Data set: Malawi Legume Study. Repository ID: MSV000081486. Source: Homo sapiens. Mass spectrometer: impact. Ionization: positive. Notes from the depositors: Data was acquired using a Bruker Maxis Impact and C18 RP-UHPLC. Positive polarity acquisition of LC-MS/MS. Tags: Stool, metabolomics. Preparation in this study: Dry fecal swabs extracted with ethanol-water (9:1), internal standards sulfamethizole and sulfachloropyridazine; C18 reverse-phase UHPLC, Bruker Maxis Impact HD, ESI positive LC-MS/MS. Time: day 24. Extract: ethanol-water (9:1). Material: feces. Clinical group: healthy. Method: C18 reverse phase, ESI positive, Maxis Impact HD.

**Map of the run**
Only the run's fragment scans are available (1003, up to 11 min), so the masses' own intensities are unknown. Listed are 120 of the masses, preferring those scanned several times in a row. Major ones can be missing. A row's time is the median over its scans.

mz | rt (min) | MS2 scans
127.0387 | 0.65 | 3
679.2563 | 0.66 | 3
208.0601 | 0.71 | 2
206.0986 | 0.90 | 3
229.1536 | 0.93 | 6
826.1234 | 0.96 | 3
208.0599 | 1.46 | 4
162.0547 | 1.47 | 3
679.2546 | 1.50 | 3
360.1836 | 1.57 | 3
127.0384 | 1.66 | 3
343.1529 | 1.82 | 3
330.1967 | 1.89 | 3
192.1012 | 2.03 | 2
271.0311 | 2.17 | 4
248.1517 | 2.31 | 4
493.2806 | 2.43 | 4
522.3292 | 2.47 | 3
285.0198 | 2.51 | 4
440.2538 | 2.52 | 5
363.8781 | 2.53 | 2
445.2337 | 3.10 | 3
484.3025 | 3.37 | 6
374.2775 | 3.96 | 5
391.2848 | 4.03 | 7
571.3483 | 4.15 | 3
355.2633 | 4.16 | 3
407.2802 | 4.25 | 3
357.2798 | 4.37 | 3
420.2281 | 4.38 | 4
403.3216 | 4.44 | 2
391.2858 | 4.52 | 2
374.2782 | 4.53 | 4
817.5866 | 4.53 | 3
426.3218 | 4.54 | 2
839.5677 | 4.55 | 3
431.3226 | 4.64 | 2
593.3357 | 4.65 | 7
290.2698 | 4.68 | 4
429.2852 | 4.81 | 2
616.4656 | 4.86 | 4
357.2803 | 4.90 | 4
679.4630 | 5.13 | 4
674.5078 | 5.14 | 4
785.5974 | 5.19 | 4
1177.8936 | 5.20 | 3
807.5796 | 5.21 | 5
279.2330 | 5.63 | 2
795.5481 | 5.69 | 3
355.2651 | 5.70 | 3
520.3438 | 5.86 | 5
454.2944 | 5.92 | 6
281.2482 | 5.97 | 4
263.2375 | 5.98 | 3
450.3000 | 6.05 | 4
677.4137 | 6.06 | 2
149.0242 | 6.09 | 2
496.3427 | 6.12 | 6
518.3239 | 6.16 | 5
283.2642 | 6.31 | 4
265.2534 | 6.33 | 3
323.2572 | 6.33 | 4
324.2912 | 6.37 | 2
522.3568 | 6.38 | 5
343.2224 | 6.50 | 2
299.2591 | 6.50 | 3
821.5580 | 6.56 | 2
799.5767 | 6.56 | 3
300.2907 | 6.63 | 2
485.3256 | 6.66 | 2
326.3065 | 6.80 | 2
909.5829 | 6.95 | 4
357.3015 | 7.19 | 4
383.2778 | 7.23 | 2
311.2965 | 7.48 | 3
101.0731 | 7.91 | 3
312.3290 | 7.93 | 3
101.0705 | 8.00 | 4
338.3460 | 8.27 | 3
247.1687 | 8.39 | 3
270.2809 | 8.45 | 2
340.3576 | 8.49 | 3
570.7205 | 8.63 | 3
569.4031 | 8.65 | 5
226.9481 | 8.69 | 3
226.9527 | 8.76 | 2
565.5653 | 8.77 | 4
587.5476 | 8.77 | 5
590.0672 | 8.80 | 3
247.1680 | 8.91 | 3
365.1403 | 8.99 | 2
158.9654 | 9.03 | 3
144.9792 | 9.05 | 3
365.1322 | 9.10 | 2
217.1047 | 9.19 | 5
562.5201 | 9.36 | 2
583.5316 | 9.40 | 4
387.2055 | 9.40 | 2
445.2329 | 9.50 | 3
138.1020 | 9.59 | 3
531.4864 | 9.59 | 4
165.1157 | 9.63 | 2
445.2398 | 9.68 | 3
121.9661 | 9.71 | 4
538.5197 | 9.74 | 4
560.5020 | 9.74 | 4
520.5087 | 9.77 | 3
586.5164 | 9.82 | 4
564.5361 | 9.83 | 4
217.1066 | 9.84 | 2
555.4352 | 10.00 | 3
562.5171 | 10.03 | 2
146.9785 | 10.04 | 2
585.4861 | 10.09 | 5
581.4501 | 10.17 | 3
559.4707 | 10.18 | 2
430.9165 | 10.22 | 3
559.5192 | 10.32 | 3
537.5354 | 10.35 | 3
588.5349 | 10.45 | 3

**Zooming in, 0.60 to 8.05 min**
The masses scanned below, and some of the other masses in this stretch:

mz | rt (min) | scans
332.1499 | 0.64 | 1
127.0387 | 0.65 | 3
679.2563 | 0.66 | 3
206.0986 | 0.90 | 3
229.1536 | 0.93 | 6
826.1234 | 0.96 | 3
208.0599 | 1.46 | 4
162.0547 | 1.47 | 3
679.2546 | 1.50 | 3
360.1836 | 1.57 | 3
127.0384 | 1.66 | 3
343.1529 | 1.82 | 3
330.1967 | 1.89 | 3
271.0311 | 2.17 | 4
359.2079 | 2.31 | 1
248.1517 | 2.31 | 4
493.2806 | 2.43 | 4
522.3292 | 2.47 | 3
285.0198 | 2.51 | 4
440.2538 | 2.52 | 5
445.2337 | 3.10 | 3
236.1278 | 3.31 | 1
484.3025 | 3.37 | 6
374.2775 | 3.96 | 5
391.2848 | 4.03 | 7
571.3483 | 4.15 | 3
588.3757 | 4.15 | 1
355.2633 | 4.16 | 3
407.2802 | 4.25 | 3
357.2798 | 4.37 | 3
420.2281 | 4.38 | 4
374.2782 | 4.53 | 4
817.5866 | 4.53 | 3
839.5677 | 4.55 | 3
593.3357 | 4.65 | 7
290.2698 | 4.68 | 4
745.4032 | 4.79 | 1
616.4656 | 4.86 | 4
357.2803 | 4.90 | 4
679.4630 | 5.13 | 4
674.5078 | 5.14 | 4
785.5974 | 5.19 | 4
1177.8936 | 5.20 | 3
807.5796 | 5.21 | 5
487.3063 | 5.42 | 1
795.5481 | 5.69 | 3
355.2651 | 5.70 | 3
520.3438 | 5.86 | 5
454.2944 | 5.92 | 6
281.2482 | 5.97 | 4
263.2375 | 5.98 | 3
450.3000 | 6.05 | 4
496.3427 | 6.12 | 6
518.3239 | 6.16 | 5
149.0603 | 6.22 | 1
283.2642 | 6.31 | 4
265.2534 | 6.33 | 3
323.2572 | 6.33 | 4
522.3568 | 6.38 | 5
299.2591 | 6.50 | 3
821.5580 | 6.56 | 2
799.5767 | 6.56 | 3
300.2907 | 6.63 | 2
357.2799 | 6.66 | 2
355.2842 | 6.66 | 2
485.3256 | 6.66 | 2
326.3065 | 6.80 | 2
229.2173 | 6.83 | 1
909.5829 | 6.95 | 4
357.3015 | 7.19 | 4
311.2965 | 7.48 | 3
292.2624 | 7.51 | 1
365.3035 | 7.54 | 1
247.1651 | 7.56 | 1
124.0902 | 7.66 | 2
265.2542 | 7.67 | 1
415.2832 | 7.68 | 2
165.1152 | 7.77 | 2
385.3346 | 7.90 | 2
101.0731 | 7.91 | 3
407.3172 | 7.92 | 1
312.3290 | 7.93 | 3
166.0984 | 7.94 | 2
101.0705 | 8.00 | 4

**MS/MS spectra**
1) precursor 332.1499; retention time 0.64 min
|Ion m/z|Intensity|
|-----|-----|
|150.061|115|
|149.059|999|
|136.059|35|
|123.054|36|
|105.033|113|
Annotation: [M+NH4]+ of C18H18O5: Diethylene glycol dibenzoate, O=C(OCCOCCOC(=O)c1ccccc1)c1ccccc1. Estimated probability 0.96. Class: Benzene and substituted derivatives.
Ranked candidates for C18H18O5 [M+NH4]+:
Diethylene glycol dibenzoate, O=C(OCCOCCOC(=O)c1ccccc1)c1ccccc1 (96%)
not listed (4%)
Peak formulas, by exact mass:
105.033: C7H5O+ benzoyl
149.059: C9H9O2+

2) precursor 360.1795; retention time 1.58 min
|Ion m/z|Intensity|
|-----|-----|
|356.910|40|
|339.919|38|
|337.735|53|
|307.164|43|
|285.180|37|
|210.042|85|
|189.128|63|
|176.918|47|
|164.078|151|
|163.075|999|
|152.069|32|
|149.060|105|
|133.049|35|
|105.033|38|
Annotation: The ion is C20H26NO5+. Estimated probability 0.90.
Peak formulas, by exact mass:
149.060: C9H9O2+
163.075: C10H11O2+
189.128: C13H17O+

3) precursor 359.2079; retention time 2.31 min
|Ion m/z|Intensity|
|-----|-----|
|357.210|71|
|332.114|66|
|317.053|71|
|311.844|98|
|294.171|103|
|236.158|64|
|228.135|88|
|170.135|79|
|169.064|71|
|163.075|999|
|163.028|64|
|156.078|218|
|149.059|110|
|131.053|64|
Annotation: Ranked ion formulas (unconfirmed): C19H27N4O3+ 0.10.

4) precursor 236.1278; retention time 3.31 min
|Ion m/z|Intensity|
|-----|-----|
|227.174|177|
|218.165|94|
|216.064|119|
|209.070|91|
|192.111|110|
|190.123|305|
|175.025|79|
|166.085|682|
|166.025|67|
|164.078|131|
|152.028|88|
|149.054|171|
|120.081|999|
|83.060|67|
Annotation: Ion C13H18NO3+, likely [M+H]+ of C13H17NO3; structure open. Estimated probability 0.98.
Ranked candidates for C13H17NO3 [M+H]+:
Phe-C4:0, CCCC(=O)NC(Cc1ccccc1)C(=O)O (13%)
2-(2-methylpropanoylamino)-3-phenylpropanoic acid, CC(C)C(=O)NC(Cc1ccccc1)C(=O)O (8%)
not listed (79%)
Peak formulas, by exact mass:
120.081: C8H10N+
166.085: C9H12NO2+ loss of C4H6O
190.123: C12H16NO+ loss of CH2O2

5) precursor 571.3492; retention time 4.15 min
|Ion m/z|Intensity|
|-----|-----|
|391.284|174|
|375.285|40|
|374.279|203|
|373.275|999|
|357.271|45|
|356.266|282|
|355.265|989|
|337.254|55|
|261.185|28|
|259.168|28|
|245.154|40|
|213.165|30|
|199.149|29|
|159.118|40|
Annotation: Tentatively CC(CCC(=O)O)C1CCC2C3C(O)CC4CC(OC5OC(CO)C(O)C(O)C5O)CCC4(C)C3CC(O)C12C or a related isomer (C30H50O10, [M+H]+).

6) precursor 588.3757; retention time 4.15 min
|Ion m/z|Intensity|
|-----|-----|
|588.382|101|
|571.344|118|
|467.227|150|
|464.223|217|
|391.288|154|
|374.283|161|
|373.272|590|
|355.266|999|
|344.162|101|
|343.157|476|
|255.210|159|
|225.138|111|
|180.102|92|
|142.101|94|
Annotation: Comes out with scan 5, and the two masses fit one molecule, C30H50O10, as [M+H]+ there and [M+NH4]+ here. So this ion is probably C30H54NO10+.

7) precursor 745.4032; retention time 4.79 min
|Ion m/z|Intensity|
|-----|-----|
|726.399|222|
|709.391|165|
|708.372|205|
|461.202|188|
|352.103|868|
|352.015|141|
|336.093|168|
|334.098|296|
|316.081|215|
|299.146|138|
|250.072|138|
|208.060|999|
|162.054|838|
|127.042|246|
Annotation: Ranked ion formulas (unconfirmed): C36H62N2O12P+ 0.09.

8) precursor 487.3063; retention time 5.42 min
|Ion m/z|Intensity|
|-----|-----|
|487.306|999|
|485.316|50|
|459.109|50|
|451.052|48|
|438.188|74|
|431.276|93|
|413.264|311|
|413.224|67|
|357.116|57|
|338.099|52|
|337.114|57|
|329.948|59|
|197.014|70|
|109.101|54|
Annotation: Fragments with one fitting formula: 109.101 C8H13+.

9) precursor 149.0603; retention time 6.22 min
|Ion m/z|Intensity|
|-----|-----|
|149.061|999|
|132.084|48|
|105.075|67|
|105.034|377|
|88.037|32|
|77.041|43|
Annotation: Ion C9H9O2+, likely [M+H]+ of C9H8O2; structure open. Estimated probability 0.98.
Ranked candidates for C9H8O2 [M+H]+:
Cinnamic acid, O=C(O)C=Cc1ccccc1 (48%)
Vinyl benzoate, C=COC(=O)c1ccccc1 (13%)
not listed (39%)
Peak formulas, by exact mass:
105.034: C7H5O+ loss of C2H4O
149.061: C9H9O2+ precursor

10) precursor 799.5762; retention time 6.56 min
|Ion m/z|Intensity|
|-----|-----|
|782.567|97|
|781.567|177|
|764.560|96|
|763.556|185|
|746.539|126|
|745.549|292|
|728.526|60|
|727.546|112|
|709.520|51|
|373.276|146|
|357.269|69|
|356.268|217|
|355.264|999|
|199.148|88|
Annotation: Ion C48H79O9+, likely [M+H]+ of C48H78O9; structure open. Estimated probability 0.85.
Ranked candidates for C48H78O9 [M+H]+:
CC(CCC(=O)OC1CCC2(C)C(C1)CC(O)C1C2CC(O)C2(C)C(C(C)CCC(=O)O)CCC12)C1CCC2C3C(O)CC4CC(O)CCC4(C)C3CC(O)C12C (48%)
CC(CCC(=O)OC(=O)CCC(C)C1CCC2C3C(O)CC4CC(O)CCC4(C)C3CC(O)C12C)C1CCC2C3C(O)CC4CC(O)CCC4(C)C3CC(O)C12C (7%)
not listed (45%)
Peak formulas, by exact mass:
199.148: C15H19+
355.264: C24H35O2+
373.276: C24H37O3+
727.546: C45H75O7+ loss of C3H4O2
763.556: C48H75O7+ loss of 2 H2O
781.567: C48H77O8+ loss of H2O

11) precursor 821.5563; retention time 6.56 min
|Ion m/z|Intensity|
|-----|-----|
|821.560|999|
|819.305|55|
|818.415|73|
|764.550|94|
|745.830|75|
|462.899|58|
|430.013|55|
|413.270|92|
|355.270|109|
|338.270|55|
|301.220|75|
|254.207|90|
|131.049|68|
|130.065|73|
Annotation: Comes out with scan 10, and the two masses fit one molecule, C48H78O9, as [M+H]+ there and [M+Na]+ here. That would make the ion C48H78NaO9+.

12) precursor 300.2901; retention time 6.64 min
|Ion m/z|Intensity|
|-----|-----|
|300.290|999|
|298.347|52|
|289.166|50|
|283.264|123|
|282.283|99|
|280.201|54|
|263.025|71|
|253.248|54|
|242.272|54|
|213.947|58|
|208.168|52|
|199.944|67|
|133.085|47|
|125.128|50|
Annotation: The ion is C18H38NO2+.

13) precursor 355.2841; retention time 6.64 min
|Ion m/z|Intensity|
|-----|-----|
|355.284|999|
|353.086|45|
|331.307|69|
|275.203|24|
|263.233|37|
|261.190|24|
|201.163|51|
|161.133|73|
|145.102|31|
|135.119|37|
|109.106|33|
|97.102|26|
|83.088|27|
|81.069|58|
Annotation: The ion is C21H39O4+.

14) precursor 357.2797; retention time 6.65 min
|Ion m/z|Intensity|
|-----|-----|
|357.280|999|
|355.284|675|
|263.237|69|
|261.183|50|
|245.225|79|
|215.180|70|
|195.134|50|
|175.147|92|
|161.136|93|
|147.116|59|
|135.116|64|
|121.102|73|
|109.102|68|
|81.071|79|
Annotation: Tentative composition C24H37O2+.

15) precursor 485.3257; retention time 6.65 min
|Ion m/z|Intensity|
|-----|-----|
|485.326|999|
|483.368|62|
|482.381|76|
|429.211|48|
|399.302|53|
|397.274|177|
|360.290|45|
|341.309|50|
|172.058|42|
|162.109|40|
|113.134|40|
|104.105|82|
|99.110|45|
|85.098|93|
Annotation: Tentative composition C30H45O5+.

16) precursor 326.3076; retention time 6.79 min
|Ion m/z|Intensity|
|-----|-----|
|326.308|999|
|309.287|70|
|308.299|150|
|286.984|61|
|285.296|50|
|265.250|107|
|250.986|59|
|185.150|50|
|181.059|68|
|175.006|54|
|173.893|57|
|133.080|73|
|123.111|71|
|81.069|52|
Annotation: The ion is C20H40NO2+. A better scan would help confirm this.

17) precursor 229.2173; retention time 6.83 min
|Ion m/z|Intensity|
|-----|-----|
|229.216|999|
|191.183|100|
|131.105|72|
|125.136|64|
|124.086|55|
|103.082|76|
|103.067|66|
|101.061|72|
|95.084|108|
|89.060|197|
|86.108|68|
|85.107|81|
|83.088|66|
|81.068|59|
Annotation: The ion is C14H29O2+. A better scan would help confirm this.

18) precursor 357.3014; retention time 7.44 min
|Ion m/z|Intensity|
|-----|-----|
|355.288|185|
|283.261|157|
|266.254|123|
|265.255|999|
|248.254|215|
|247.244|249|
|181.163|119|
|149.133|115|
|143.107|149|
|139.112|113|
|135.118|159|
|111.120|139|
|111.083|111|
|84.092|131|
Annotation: Tentatively the lipid MG 18:1 (C21H40O4, [M+H]+). Estimated probability 0.56.
Peak formulas, by exact mass:
135.118: C10H15+
139.112: C9H15O+
143.107: C8H15O2+
149.133: C11H17+
247.244: C18H31+
265.255: C18H33O+ loss of C3H8O3

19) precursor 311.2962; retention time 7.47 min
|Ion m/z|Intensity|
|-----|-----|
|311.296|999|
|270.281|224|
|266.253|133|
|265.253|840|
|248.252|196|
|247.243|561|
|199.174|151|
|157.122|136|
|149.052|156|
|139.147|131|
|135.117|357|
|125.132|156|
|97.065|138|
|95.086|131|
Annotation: Likely the lipid FA 18:1 ethyl ester (C20H38O2, [M+H]+). Estimated probability 0.74.
Peak formulas, by exact mass:
95.086: C7H11+
97.065: C6H9O+
125.132: C9H17+
135.117: C10H15+
157.122: C9H17O2+
247.243: C18H31+
265.253: C18H33O+ loss of C2H6O
311.296: C20H39O2+ precursor

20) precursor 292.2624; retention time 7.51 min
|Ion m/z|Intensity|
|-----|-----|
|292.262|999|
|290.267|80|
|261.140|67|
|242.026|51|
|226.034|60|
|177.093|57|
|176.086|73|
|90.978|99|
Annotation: Tentative composition C17H35NNaO+. Another ion of the same compound would help confirm this.

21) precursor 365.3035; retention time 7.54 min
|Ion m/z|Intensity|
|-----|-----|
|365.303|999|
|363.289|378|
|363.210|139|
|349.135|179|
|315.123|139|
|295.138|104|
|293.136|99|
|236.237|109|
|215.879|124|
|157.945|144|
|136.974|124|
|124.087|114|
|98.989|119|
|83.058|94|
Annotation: Tentative composition C23H41O3+. A better scan would help confirm this.

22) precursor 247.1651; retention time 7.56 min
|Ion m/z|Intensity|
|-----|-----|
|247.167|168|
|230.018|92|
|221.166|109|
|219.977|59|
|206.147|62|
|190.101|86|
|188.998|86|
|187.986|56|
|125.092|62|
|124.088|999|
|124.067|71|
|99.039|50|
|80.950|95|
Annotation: Tentative composition C12H19N6+. A better scan would help confirm this.

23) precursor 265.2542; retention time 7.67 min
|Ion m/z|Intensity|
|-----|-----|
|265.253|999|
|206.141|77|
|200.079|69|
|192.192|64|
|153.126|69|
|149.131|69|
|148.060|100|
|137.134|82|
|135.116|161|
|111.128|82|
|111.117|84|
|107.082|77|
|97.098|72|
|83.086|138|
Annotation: The ion is C18H33O+. A better scan would help confirm this.

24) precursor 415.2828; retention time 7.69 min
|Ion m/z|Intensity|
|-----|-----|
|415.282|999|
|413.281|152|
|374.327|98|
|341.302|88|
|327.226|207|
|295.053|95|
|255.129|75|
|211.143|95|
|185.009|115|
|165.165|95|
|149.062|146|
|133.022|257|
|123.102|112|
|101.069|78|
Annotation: Tentative composition C24H40NaO4+. A better scan would help confirm this.

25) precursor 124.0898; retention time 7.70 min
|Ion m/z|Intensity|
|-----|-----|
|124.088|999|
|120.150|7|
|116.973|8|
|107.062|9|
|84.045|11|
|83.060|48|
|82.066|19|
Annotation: Fragments with one fitting formula: 82.066 C5H8N+.

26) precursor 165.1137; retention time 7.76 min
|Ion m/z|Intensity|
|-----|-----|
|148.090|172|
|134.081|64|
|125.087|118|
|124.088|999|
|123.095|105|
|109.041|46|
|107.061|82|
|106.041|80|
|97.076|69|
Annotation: Fragments with one fitting formula: 97.076 C5H9N2+.

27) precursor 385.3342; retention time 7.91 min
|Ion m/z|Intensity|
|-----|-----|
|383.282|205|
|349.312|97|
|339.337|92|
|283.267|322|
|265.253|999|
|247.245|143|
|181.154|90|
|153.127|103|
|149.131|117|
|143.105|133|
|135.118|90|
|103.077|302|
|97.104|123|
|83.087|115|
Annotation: The ion is C23H45O4+. A better scan would help confirm this. Much of the strong signal is not assigned to this ion.

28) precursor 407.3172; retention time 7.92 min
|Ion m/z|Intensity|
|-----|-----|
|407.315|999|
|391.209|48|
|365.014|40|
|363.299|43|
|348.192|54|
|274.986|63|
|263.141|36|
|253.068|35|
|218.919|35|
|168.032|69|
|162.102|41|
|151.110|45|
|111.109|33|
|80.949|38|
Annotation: Tentative composition C23H44NaO4+. Another ion of the same compound would help confirm this.

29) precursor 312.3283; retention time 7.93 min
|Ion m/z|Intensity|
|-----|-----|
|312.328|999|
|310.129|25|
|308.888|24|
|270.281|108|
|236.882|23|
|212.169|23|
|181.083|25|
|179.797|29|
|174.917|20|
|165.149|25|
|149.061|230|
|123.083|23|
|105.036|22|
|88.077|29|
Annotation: Tentative composition C20H42NO+. A better scan would help confirm this.

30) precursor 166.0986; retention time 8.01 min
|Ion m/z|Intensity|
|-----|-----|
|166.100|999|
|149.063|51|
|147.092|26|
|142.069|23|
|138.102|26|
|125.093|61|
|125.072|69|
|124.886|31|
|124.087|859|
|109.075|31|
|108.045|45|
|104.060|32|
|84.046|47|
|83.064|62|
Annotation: Ranked ion formulas (unconfirmed): C8H12N3O+ 0.12. Precursor loses C2H2O to 124.087. Fragments with one fitting formula: 125.072 C6H9N2O+, 108.045 C6H6NO+.

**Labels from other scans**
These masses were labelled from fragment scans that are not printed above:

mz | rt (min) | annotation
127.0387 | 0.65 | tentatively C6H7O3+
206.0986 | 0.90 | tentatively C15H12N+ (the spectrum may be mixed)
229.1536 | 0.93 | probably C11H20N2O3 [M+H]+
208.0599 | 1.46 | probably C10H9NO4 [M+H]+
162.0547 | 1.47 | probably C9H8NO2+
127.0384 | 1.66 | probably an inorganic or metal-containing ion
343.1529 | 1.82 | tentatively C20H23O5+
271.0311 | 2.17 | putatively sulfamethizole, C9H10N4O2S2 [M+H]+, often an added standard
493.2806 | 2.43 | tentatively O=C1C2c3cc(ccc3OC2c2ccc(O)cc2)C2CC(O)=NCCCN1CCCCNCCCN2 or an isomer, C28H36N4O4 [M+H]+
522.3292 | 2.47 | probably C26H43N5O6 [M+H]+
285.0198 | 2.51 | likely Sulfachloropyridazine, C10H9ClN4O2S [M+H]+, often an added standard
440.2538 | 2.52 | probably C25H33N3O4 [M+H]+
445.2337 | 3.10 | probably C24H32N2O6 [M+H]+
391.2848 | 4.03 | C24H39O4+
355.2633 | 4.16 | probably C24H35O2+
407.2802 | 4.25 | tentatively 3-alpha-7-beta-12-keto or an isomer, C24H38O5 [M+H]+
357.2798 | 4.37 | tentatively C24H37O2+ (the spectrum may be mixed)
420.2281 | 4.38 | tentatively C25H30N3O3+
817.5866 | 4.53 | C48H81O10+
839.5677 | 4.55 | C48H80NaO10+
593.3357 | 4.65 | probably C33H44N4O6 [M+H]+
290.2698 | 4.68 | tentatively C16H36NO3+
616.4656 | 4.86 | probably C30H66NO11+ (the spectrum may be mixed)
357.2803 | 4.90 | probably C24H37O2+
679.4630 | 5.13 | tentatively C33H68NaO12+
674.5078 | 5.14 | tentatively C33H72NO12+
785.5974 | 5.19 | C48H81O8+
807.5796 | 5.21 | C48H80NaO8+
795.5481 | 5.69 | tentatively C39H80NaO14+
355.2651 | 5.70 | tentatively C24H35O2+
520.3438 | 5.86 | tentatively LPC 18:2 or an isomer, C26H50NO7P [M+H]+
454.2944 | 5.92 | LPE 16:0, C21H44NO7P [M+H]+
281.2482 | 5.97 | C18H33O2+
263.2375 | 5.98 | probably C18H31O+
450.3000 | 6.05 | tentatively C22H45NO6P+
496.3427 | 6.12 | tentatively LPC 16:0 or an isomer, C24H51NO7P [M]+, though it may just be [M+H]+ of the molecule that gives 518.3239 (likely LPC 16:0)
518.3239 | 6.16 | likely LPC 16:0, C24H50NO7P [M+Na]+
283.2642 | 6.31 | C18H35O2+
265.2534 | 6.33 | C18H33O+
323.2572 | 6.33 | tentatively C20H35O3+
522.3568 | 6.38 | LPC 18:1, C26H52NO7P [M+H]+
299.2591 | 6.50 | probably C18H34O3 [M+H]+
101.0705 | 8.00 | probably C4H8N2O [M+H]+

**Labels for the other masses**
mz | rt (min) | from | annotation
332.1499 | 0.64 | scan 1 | Diethylene glycol dibenzoate, C18H18O5 [M+NH4]+, usually a lab contaminant
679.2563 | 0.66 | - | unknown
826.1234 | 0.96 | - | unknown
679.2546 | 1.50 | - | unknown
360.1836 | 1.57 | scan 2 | C20H26NO5+
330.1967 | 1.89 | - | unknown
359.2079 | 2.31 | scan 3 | unknown
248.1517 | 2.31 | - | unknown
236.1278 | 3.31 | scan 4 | probably C13H17NO3 [M+H]+
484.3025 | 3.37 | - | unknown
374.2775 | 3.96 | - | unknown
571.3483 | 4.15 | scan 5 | tentatively CC(CCC(=O)O)C1CCC2C3C(O)CC4CC(OC5OC(CO)C(O)C(O)C5O)CCC4(C)C3CC(O)C12C or an isomer, C30H50O10 [M+H]+
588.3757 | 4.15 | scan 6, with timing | probably [M+NH4]+ of the molecule that gives 571.3483 (C30H50O10)
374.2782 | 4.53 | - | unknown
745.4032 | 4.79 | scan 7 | unknown
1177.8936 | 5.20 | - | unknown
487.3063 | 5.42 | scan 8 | unknown
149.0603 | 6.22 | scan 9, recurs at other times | probably C9H8O2 [M+H]+ (perhaps background, or a peak's tail)
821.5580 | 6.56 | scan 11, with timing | probably [M+Na]+ of the molecule that gives 799.5767 (C48H78O9)
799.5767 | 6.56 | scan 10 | probably C48H78O9 [M+H]+
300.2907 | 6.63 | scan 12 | probably C18H38NO2+
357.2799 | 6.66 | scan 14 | tentatively C24H37O2+
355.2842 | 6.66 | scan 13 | probably C21H39O4+
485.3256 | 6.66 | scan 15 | tentatively C30H45O5+
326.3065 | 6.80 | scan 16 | probably C20H40NO2+
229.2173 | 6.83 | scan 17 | probably C14H29O2+
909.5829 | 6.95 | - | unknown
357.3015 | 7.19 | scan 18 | tentatively MG 18:1, C21H40O4 [M+H]+
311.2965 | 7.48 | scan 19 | likely FA 18:1 ethyl ester, C20H38O2 [M+H]+
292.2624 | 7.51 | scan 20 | tentatively C17H35NNaO+
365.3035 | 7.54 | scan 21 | tentatively C23H41O3+
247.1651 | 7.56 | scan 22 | tentatively C12H19N6+
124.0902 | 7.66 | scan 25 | unknown
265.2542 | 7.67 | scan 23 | probably C18H33O+
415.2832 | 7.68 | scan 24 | tentatively C24H40NaO4+
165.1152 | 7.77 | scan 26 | unknown
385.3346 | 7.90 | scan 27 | probably C23H45O4+ (the spectrum may be mixed)
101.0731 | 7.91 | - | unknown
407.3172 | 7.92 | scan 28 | tentatively C23H44NaO4+
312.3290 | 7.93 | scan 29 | tentatively C20H42NO+
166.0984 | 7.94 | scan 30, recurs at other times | unknown (perhaps background, or a peak's tail)

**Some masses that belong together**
- At 4.15 min, 2 masses probably come from one molecule, tentatively CC(CCC(=O)O)C1CCC2C3C(O)CC4CC(OC5OC(CO)C(O)C(O)C5O)CCC4(C)C3CC(O)C12C or an isomer (C30H50O10): 571.3483 [M+H]+ and 588.3757 [M+NH4]+.
- At 6.56 min, 2 masses probably come from one molecule, C48H78O9: 799.5767 [M+H]+ and 821.5580 [M+Na]+.